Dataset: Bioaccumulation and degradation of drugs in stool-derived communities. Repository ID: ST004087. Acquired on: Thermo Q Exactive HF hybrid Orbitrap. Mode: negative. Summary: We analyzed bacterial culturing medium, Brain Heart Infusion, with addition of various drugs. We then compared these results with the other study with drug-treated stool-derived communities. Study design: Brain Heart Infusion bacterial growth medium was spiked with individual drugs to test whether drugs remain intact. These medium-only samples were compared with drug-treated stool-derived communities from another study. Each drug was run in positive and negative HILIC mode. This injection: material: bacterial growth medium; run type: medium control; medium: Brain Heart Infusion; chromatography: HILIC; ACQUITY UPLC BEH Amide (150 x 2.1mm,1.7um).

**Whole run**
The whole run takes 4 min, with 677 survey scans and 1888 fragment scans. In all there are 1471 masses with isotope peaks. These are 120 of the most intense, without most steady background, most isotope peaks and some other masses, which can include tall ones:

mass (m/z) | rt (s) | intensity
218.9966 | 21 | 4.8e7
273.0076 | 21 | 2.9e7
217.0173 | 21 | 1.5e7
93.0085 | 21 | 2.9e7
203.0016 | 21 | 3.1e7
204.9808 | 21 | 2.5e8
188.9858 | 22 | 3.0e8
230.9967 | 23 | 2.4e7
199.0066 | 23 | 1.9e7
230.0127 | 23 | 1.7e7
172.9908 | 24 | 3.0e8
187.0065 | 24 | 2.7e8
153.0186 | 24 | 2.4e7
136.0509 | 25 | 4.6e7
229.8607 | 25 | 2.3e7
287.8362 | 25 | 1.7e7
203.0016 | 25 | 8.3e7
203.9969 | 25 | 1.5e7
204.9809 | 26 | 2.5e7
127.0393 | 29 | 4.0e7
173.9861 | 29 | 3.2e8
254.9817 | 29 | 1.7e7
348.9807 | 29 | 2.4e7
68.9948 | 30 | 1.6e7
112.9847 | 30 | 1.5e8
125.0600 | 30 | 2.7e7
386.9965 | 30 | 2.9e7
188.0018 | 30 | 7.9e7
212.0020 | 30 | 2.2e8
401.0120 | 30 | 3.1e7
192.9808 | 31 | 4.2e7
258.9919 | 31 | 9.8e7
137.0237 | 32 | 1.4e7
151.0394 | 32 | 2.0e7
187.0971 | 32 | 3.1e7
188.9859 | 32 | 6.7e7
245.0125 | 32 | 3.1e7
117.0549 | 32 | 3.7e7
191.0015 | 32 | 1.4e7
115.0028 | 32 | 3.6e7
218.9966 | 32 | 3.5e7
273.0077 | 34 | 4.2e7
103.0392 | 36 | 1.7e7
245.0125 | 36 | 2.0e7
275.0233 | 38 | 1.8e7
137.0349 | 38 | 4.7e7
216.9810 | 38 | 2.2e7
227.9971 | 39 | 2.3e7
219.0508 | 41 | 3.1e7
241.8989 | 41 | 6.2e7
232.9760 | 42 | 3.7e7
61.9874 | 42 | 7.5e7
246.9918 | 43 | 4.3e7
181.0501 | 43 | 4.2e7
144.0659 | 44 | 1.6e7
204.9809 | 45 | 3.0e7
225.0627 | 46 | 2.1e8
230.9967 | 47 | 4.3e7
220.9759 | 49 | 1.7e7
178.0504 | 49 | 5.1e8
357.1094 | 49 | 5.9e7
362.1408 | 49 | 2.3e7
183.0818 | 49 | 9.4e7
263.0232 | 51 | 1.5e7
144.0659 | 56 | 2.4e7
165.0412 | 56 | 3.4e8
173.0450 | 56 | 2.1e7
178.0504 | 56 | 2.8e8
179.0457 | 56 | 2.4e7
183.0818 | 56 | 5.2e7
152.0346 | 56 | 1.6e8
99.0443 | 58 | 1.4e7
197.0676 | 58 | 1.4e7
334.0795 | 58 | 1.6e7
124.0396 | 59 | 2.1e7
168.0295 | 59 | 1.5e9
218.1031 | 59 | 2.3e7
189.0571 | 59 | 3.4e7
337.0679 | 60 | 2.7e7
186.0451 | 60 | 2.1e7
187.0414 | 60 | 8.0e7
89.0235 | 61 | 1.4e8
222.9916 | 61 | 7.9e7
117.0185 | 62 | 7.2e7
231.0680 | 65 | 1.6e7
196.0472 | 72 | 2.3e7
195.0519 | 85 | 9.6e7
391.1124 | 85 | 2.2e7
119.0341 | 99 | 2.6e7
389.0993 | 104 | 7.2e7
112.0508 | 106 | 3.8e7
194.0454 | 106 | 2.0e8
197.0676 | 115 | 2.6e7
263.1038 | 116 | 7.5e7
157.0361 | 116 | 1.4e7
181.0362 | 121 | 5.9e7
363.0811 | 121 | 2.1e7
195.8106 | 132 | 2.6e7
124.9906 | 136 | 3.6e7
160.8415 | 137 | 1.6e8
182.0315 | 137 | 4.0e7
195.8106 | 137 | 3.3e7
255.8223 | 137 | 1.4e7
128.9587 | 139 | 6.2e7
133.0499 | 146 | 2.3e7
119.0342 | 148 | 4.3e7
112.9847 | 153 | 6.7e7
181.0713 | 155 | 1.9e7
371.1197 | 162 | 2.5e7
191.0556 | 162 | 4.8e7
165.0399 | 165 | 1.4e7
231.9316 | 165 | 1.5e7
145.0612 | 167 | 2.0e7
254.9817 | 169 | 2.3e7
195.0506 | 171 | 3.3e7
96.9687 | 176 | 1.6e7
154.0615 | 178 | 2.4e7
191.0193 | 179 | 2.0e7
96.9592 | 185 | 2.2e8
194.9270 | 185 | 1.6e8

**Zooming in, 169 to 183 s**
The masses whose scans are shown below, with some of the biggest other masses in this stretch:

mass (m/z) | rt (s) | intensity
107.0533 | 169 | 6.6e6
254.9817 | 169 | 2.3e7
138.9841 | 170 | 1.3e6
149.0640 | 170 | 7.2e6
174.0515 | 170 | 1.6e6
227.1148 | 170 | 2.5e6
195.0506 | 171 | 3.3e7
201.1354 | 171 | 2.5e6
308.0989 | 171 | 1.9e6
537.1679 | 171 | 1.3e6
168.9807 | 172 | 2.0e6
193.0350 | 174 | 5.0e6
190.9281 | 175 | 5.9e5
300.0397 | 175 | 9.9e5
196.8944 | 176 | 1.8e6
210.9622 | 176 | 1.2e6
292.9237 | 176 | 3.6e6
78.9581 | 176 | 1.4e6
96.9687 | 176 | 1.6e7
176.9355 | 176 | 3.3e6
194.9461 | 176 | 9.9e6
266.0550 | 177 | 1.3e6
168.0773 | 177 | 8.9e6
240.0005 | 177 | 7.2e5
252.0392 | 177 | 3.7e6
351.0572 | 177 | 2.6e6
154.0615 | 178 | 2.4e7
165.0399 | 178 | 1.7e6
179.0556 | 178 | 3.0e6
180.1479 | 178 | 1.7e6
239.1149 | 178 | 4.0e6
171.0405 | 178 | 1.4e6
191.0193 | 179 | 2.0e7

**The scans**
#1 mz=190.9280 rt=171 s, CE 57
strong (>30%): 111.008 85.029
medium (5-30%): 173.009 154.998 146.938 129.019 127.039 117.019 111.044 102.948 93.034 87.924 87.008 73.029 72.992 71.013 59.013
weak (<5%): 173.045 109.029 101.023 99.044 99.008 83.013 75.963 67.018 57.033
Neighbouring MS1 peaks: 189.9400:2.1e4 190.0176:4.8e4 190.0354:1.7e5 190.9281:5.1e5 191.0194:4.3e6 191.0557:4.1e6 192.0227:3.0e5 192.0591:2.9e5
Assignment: Reads as inorganic or metal-containing ion. This scan alone may not settle the call. Estimated probability 0.78. The spectrum may be mixed.

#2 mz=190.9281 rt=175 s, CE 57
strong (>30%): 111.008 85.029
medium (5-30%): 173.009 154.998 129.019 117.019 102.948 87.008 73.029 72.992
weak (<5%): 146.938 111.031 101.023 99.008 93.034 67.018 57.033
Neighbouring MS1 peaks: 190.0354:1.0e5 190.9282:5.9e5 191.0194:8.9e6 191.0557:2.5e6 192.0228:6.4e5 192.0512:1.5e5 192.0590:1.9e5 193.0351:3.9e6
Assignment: Reads as inorganic or metal-containing ion. This scan alone may not settle the call. Estimated probability 0.78. The spectrum may be mixed.

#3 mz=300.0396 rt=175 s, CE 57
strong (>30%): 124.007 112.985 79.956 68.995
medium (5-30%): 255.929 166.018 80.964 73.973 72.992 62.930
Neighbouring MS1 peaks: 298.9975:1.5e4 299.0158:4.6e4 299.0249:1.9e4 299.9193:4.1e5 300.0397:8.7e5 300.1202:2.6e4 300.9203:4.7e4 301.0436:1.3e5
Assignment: Losses from the precursor: C6H8O6 to 124.007. No formula scored well. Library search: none.

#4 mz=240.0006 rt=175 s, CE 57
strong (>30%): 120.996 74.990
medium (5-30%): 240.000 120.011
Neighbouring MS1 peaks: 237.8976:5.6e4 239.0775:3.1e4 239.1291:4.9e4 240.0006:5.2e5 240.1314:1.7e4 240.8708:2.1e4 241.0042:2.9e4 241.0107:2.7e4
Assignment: Ion C6H10NO5S2-, likely [M-H]- of C6H11NO5S2; structure open. Estimated probability 0.77.
Candidates for C6H11NO5S2 [M-H]-, with the chance of each:
- 22% 3-Mercaptolactate-cysteine disulfide, NC(CSSCC(O)C(=O)O)C(=O)O
- 7% O=C(O)C(O)CSNC(CS)C(=O)O
- 3% NC(CS)C(=O)OOC(=O)C(O)CS
- 68% not listed
Peak assignments:
- 240.000 C6H10NO5S2- (precursor)
- 120.996 C3H5O3S-
- 120.011 C3H6NO2S-
- 74.990 C2H3OS-

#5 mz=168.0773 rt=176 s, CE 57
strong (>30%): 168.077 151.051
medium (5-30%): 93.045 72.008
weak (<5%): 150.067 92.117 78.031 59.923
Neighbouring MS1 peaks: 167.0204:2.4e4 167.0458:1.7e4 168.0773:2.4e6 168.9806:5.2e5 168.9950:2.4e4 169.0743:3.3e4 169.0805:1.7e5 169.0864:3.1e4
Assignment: The ion is C7H10N3O2-. Estimated probability 0.92.
Peak assignments:
- 168.077 C7H10N3O2- (precursor)
- 151.051 C7H7N2O2-
- 150.067 C7H8N3O-
- 93.045 C5H5N2-
- 72.008 C2H2NO2-

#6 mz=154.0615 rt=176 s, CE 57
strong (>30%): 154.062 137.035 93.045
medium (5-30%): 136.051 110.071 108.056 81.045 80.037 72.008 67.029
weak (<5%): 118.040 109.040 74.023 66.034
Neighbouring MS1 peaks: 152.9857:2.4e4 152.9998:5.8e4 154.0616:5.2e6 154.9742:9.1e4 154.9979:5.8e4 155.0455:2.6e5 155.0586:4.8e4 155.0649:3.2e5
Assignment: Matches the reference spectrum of histidine. Formula C6H9N3O2, ion [M-H]-, structure NC(Cc1cnc[nH]1)C(=O)O.
Peak assignments:
- 154.062 C6H8N3O2- (precursor)
- 137.035 C6H5N2O2-
- 136.051 C6H6N3O-
- 118.040 C6H4N3-
- 110.071 C5H8N3-
- 109.040 C5H5N2O-
- 108.056 C5H6N3-
- 93.045 C5H5N2-
- 81.045 C4H5N2- from *Cc1cnc[nH]1
- 74.023 C2H4NO2- glycinate
- 72.008 C2H2NO2-
- 67.029 C3H3N2-
- 66.034 C4H4N-

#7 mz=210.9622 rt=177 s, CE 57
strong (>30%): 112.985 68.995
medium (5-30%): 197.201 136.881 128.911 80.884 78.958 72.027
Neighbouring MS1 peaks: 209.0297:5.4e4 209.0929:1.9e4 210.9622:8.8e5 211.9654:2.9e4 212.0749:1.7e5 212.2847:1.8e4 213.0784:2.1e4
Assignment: Reads as inorganic or metal-containing ion. Estimated probability 0.80.

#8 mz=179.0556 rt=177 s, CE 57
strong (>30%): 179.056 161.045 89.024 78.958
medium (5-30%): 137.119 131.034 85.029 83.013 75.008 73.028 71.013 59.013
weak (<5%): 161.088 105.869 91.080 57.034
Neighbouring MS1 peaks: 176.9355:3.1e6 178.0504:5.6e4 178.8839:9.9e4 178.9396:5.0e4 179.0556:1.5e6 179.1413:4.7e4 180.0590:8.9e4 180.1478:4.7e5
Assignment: The ion is C6H11O6-. May be an in-source fragment. Estimated probability 1.00.
Peak assignments:
- 179.056 C6H11O6- (precursor)
- 161.045 C6H9O5-
- 131.034 C5H7O4-
- 89.024 C3H5O3-
- 85.029 C4H5O2-
- 83.013 C4H3O2-
- 75.008 C2H3O3-
- 73.028 C3H5O2-
- 71.013 C3H3O2-
- 59.013 C2H3O2-
- 57.034 C3H5O-

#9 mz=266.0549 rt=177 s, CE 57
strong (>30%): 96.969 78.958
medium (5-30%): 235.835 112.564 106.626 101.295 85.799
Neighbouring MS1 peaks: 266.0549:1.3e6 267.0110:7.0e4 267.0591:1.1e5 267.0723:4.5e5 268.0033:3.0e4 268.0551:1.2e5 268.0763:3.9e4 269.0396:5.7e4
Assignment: Ion formula probably C7H13N3O6P-. Estimated probability 0.78.
Peak assignments:
- 96.969 H2O4P-
- 78.958 O3P-

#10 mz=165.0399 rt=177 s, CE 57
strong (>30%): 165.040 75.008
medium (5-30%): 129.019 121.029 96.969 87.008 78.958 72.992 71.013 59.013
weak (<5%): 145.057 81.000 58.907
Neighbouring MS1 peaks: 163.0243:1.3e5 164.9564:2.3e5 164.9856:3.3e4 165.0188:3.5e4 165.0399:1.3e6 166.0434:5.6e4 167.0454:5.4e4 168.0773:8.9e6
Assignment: The ion is C5H9O6-. Estimated probability 1.00. Likely class: Organooxygen compounds.
Peak assignments:
- 165.040 C5H9O6- (precursor)
- 129.019 C5H5O4-
- 87.008 C3H3O3-
- 75.008 C2H3O3-
- 72.992 C2HO3-
- 71.013 C3H3O2-
- 59.013 C2H3O2-

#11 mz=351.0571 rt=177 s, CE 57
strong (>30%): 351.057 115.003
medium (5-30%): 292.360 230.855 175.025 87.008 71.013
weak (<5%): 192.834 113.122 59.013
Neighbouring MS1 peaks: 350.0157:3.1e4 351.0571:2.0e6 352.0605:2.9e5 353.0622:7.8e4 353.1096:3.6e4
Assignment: The ion is C12H15O12-. Estimated probability 1.00. Likely class: Dihydrofurans.
Peak assignments:
- 351.057 C12H15O12- (precursor)
- 175.025 C6H7O6-
- 115.003 C4H3O4-
- 87.008 C3H3O3-
- 71.013 C3H3O2-
- 59.013 C2H3O2-

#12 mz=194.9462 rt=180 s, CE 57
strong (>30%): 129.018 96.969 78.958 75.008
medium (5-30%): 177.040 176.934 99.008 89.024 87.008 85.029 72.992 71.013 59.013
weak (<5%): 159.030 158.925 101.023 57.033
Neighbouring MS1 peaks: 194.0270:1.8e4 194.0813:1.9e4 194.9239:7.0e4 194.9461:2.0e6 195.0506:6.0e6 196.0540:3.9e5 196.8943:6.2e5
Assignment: Probably not a sample metabolite as such: salt cluster ion, C2H5O6PK-. Estimated probability 0.97. The spectrum may be mixed.

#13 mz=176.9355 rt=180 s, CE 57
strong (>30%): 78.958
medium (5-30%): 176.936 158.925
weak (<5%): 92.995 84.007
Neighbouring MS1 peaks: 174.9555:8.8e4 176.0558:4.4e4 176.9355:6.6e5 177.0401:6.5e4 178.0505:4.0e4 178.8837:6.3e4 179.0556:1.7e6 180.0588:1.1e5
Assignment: Reads as inorganic or metal-containing ion. Estimated probability 0.80.

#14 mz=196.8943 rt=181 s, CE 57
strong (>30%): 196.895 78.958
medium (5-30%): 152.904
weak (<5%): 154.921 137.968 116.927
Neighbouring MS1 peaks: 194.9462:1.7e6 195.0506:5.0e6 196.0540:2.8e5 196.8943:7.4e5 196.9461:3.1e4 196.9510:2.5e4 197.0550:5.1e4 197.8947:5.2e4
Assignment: Reads as inorganic or metal-containing ion. This scan alone may not settle the call. Estimated probability 0.77.

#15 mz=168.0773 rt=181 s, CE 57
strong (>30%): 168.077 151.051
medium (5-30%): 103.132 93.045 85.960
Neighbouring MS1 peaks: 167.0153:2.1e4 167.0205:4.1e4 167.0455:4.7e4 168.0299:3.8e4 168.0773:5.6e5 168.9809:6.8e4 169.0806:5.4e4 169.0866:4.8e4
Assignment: Ion formula probably C7H10N3O2-. Estimated probability 0.51.
Candidates for C7H11N3O2 [M-H]-, with the chance of each:
- 32% 3-methylhistidine, Cn1cncc1CC(N)C(=O)O
- 68% not listed
Peak assignments:
- 168.077 C7H10N3O2- (precursor)
- 151.051 C7H7N2O2-
- 93.045 C5H5N2-

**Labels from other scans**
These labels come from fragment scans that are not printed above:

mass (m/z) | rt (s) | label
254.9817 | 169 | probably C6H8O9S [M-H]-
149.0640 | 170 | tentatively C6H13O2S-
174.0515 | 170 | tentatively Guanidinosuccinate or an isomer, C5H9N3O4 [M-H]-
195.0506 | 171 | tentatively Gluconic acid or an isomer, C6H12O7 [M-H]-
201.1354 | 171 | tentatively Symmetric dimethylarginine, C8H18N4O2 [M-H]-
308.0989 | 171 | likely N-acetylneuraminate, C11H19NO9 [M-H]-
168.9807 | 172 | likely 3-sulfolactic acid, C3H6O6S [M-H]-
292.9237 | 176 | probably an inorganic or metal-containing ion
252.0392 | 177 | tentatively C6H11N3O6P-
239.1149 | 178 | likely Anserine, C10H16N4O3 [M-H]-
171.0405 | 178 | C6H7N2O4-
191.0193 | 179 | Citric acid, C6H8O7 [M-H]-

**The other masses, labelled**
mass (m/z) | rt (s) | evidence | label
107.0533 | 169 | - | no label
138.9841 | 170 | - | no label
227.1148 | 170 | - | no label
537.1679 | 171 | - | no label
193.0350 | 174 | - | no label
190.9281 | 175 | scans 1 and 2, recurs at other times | probably an inorganic or metal-containing ion (perhaps background, or a peak's tail)
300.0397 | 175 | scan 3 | no label
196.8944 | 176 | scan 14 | probably an inorganic or metal-containing ion
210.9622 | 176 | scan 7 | probably an inorganic or metal-containing ion
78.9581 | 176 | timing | probably an in-source fragment of the molecule that gives 266.0550 (tentatively C7H13N3O6P-)
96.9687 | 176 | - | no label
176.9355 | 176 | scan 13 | probably an inorganic or metal-containing ion
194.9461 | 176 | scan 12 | probably a salt cluster ion
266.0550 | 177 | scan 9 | tentatively C7H13N3O6P-
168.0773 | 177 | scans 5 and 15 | C7H10N3O2-
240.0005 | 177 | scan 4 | probably C6H11NO5S2 [M-H]-
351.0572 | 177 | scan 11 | C12H15O12-
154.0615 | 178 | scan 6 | putatively histidine, C6H9N3O2 [M-H]-
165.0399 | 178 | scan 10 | C5H9O6-
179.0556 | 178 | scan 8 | C6H11O6-
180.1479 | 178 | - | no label